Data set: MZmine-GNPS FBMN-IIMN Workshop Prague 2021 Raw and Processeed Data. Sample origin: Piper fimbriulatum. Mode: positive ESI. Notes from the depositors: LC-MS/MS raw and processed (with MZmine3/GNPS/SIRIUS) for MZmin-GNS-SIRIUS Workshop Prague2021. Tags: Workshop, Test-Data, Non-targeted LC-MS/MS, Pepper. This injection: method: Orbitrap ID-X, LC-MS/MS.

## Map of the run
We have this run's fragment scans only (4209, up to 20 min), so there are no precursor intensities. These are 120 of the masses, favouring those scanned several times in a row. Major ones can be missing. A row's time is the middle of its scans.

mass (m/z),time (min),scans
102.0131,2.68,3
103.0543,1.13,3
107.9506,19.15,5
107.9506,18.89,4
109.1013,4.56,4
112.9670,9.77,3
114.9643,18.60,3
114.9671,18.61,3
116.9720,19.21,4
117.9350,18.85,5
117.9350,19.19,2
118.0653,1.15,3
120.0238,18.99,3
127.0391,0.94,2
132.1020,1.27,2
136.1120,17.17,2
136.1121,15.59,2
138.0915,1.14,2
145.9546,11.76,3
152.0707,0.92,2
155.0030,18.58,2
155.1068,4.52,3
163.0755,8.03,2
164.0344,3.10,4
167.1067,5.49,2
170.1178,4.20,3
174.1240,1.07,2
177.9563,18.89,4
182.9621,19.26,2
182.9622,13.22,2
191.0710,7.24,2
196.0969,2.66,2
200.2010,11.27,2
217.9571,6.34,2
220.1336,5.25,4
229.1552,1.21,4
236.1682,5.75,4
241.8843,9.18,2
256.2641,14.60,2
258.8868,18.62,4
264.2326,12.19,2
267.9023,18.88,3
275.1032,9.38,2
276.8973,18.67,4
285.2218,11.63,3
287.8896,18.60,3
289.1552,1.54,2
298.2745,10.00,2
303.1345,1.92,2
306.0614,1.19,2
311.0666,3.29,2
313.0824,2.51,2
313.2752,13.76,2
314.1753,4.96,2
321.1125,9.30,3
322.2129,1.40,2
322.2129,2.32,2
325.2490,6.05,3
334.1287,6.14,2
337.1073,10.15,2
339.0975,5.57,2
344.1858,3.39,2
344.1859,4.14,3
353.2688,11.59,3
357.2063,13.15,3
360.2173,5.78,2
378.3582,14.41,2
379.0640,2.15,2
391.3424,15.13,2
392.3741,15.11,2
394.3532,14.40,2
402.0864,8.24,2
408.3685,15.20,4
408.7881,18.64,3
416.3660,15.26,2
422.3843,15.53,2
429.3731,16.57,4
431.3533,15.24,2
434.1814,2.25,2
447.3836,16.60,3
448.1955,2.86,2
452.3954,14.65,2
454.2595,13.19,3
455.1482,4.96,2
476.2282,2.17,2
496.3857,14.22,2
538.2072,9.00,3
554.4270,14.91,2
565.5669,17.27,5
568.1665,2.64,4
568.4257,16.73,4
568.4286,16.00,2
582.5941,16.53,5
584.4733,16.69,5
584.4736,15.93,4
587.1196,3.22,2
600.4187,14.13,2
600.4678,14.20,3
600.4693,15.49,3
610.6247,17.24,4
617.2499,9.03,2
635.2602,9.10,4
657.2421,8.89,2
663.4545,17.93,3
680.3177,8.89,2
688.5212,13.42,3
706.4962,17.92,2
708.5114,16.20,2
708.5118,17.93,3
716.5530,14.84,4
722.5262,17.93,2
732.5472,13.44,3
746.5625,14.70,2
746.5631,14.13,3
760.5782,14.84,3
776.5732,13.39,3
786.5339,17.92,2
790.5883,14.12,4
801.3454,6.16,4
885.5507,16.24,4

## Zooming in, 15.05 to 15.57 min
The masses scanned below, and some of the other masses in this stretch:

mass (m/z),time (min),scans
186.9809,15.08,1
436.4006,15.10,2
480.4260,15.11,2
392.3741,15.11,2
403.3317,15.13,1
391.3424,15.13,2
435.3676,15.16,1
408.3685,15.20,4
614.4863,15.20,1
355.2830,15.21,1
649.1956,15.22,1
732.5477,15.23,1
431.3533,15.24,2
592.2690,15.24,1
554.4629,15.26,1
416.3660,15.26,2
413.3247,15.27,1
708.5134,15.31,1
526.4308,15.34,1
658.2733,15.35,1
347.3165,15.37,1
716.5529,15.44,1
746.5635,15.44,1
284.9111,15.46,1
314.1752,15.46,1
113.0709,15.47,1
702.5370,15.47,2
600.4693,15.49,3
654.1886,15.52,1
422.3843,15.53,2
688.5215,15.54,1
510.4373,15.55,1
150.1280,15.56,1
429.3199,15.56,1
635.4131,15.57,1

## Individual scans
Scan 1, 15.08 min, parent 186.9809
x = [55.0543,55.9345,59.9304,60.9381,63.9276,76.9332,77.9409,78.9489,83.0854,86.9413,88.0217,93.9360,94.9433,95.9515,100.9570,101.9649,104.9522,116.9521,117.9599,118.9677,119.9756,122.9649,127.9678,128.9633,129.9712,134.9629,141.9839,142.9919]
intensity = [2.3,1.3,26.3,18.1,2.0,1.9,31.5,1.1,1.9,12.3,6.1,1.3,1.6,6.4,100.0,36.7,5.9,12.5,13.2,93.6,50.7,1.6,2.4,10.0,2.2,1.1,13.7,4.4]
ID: Reads as inorganic or metal-containing ion.

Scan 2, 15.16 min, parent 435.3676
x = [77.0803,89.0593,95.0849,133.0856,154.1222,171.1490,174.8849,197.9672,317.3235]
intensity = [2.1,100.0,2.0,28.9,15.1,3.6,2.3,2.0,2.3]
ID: [M+H]+ of C24H50O6; a weak lead is CCCCCCCCCCCCCCOCCOCCOCCOCCOCCO or something close to it. Class: Organooxygen compounds.

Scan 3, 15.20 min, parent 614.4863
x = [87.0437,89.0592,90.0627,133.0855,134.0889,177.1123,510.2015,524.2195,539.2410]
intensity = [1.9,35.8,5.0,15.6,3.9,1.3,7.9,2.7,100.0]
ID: Tentative composition C31H68NO10+. This scan alone may not settle the call. Much of the strong signal is not assigned to this ion.

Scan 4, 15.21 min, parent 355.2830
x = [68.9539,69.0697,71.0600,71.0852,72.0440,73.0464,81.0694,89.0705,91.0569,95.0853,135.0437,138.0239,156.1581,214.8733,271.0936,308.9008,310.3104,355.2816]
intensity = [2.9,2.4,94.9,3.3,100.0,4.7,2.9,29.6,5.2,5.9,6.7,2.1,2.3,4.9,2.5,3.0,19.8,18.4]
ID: Reads as siloxane background ion. This scan alone may not settle the call.

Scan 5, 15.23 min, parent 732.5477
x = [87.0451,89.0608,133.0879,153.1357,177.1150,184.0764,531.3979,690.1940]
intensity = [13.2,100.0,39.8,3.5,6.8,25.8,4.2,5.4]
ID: The ion is C36H78NO13+. This scan alone may not settle the call.

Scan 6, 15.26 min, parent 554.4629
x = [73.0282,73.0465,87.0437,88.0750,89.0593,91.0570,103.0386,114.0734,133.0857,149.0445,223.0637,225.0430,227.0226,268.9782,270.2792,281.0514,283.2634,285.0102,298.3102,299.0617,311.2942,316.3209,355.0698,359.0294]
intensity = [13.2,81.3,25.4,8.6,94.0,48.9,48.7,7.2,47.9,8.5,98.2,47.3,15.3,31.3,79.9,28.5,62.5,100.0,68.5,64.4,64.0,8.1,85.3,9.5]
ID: By mass alone: 149.0445 C5H9O5+, 133.0857 C6H13O3+, 103.0386 C4H7O3+, 89.0593 C4H9O2+, 88.0750 C4H10NO+, 87.0437 C4H7O2+, 73.0282 C3H5O2+.

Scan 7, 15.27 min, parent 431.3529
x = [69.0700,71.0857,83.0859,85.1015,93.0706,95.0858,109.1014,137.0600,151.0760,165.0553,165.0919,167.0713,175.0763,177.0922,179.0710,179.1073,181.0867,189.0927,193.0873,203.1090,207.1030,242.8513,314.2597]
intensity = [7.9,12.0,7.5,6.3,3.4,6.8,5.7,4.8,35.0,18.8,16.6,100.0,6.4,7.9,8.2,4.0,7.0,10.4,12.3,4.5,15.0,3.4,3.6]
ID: By mass alone: 109.1014 C8H13+, 95.0858 C7H11+, 85.1015 C6H13+, 83.0859 C6H11+, 71.0857 C5H11+, 69.0700 C5H9+.

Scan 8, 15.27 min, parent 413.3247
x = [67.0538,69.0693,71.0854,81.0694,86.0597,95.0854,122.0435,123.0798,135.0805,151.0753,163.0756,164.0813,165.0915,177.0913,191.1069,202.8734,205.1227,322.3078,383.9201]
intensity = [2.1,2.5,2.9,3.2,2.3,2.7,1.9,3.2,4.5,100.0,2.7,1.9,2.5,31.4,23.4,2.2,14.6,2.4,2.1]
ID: The ion is C22H46NaO5+. This ion alone may not settle the call.

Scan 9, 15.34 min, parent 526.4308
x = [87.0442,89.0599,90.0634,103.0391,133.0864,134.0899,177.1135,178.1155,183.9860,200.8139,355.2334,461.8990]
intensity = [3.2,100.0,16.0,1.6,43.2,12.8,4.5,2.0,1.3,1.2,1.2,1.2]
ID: Likely formula C27H56O8 ([M+NH4]+, ion C27H60NO8+). Class: Organooxygen compounds.
Possible structures for C27H56O8 [M+NH4]+ (probability): CCCCCCCCCCCCCOCCOCCOCCOCCOCCOCCOCCO, p=12%; CCCCCCCCCCCC(C)OCCOCCOCCOCCOCCOCCOCCO (in silico), p=6%; none of these, p=82%

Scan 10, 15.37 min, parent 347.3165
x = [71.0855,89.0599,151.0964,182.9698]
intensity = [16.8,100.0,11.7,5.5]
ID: Tentative composition C20H43O4+.
Assigned peaks: 151.0964: C6H15O4+ loss of C14H28; 71.0855: C5H11+
Possible structures for C20H42O4 [M+H]+ (probability): 2-[2-(2-tetradecoxyethoxy)ethoxy]ethanol, CCCCCCCCCCCCCCOCCOCCOCCO, p=47%; none of these, p=53%

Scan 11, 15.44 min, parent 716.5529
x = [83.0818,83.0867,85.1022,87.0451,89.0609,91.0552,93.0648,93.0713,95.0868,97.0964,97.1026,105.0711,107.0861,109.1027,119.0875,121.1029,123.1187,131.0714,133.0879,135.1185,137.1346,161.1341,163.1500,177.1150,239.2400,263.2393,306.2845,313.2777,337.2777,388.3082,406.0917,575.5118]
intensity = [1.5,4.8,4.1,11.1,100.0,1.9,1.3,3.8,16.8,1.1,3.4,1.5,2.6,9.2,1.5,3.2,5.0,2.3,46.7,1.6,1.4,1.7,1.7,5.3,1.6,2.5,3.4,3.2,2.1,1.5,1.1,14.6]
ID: Tentative composition C36H78NO12+. The call may need more than this one scan.

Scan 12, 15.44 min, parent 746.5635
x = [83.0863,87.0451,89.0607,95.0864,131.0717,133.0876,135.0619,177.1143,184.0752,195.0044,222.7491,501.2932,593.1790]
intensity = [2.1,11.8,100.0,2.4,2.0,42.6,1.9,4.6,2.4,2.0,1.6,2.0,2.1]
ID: Tentative composition C37H80NO13+. The call may need more than this one scan.

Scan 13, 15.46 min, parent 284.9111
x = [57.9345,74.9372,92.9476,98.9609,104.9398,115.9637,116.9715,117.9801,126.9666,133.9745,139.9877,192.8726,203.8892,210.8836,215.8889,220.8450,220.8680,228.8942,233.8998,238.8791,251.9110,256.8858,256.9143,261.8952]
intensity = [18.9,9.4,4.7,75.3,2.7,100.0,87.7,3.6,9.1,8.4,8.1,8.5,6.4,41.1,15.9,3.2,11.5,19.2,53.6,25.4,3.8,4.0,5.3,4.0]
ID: Reads as inorganic or metal-containing ion.

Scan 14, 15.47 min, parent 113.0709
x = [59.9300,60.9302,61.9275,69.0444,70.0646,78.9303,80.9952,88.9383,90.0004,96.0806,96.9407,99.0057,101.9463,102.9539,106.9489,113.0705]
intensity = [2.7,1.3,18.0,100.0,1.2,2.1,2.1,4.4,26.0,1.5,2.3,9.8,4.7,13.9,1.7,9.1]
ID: [M+H]+ of C5H8N2O; a weak lead is OCCn1ccnc1 or something close to it. Class: Azoles.
Assigned peaks: 113.0705: C5H9N2O+ (precursor); 69.0444: C3H5N2+ loss of C2H4O
Possible structures for C5H8N2O [M+H]+ (probability): OCCn1ccnc1, p=35%; none of these, p=65%

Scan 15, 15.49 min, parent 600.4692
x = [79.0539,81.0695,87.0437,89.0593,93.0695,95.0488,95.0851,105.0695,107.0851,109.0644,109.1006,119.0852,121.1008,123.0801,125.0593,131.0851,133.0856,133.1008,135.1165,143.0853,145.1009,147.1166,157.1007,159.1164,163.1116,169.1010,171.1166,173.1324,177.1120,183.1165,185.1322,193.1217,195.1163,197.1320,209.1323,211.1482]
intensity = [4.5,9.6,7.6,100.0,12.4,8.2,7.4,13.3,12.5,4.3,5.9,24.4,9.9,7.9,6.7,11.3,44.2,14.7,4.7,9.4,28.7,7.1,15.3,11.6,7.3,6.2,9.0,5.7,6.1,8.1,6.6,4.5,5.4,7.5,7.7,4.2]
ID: [M+NH4]+ of C30H62O10; probably Polidocanol, CCCCCCCCCCCCOCCOCCOCCOCCOCCOCCOCCOCCOCCO or a near isomer. This scan alone may not settle the call.
Assigned peaks: 211.1482: C16H19+; 209.1323: C16H17+; 197.1320: C15H17+; 195.1163: C15H15+; 193.1217: C12H17O2+; 185.1322: C14H17+; 183.1165: C14H15+; 177.1120: C8H17O4+; 173.1324: C13H17+; 171.1166: C13H15+; 169.1010: C13H13+; 163.1116: C11H15O+; 159.1164: C12H15+; 157.1007: C12H13+; 147.1166: C11H15+; 145.1009: C11H13+; 143.0853: C11H11+; 135.1165: C10H15+; 133.1008: C10H13+; 133.0856: C6H13O3+; 131.0851: C10H11+; 125.0593: C7H9O2+; 123.0801: C8H11O+; 121.1008: C9H13+; 119.0852: C9H11+; 109.1006: C8H13+; 109.0644: C7H9O+; 107.0851: C8H11+; 105.0695: C8H9+; 95.0851: C7H11+; 95.0488: C6H7O+; 93.0695: C7H9+; 89.0593: C4H9O2+; 87.0437: C4H7O2+; 81.0695: C6H9+; 79.0539: C6H7+

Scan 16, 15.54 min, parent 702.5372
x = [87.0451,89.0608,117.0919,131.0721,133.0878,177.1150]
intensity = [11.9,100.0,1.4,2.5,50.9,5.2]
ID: Tentative composition C35H76NO12+.

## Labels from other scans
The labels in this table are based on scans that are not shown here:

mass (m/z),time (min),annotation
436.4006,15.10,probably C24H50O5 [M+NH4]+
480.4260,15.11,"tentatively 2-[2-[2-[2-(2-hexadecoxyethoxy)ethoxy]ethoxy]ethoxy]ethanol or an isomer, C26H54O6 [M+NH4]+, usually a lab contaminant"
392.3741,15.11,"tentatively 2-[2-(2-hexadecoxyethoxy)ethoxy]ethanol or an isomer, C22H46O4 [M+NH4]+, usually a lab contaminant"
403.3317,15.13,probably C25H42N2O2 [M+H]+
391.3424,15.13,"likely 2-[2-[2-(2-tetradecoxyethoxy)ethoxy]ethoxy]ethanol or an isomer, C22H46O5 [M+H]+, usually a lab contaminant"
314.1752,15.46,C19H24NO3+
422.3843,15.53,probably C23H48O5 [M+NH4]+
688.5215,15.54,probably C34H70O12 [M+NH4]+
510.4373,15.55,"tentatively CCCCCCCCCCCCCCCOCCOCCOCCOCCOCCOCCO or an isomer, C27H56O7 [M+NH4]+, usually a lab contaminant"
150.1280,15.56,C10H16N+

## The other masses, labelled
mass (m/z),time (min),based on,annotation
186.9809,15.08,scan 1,probably an inorganic or metal-containing ion
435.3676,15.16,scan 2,"tentatively CCCCCCCCCCCCCCOCCOCCOCCOCCOCCO or an isomer, C24H50O6 [M+H]+, usually a lab contaminant"
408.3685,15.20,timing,"probably [M+NH4]+ of the molecule that gives 391.3424 (C22H46O5), usually a lab contaminant"
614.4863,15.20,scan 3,tentatively C31H68NO10+ (the spectrum may be mixed)
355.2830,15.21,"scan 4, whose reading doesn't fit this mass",no label
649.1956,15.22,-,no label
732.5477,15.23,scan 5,probably C36H78NO13+
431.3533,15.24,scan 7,no label
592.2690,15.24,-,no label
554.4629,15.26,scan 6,no label
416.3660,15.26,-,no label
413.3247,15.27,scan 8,probably C22H46NaO5+
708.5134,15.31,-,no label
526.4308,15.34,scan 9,probably C27H56O8 [M+NH4]+
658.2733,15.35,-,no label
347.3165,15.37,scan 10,tentatively C20H43O4+
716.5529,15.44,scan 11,tentatively C36H78NO12+
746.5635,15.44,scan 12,tentatively C37H80NO13+
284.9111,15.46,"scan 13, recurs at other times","probably an inorganic or metal-containing ion (perhaps background, or a peak's tail)"
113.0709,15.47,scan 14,"tentatively OCCn1ccnc1 or an isomer, C5H8N2O [M+H]+"
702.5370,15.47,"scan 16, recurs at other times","tentatively C35H76NO12+ (perhaps background, or a peak's tail)"
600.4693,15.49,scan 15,"likely Polidocanol or an isomer, C30H62O10 [M+NH4]+, usually a lab contaminant"
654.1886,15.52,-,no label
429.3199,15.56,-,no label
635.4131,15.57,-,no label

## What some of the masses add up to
- At 15.13 min, 2 masses probably come from one molecule, likely 2-[2-[2-(2-tetradecoxyethoxy)ethoxy]ethoxy]ethanol or an isomer (C22H46O5), usually a lab contaminant: 391.3424 [M+H]+ and 408.3685 [M+NH4]+.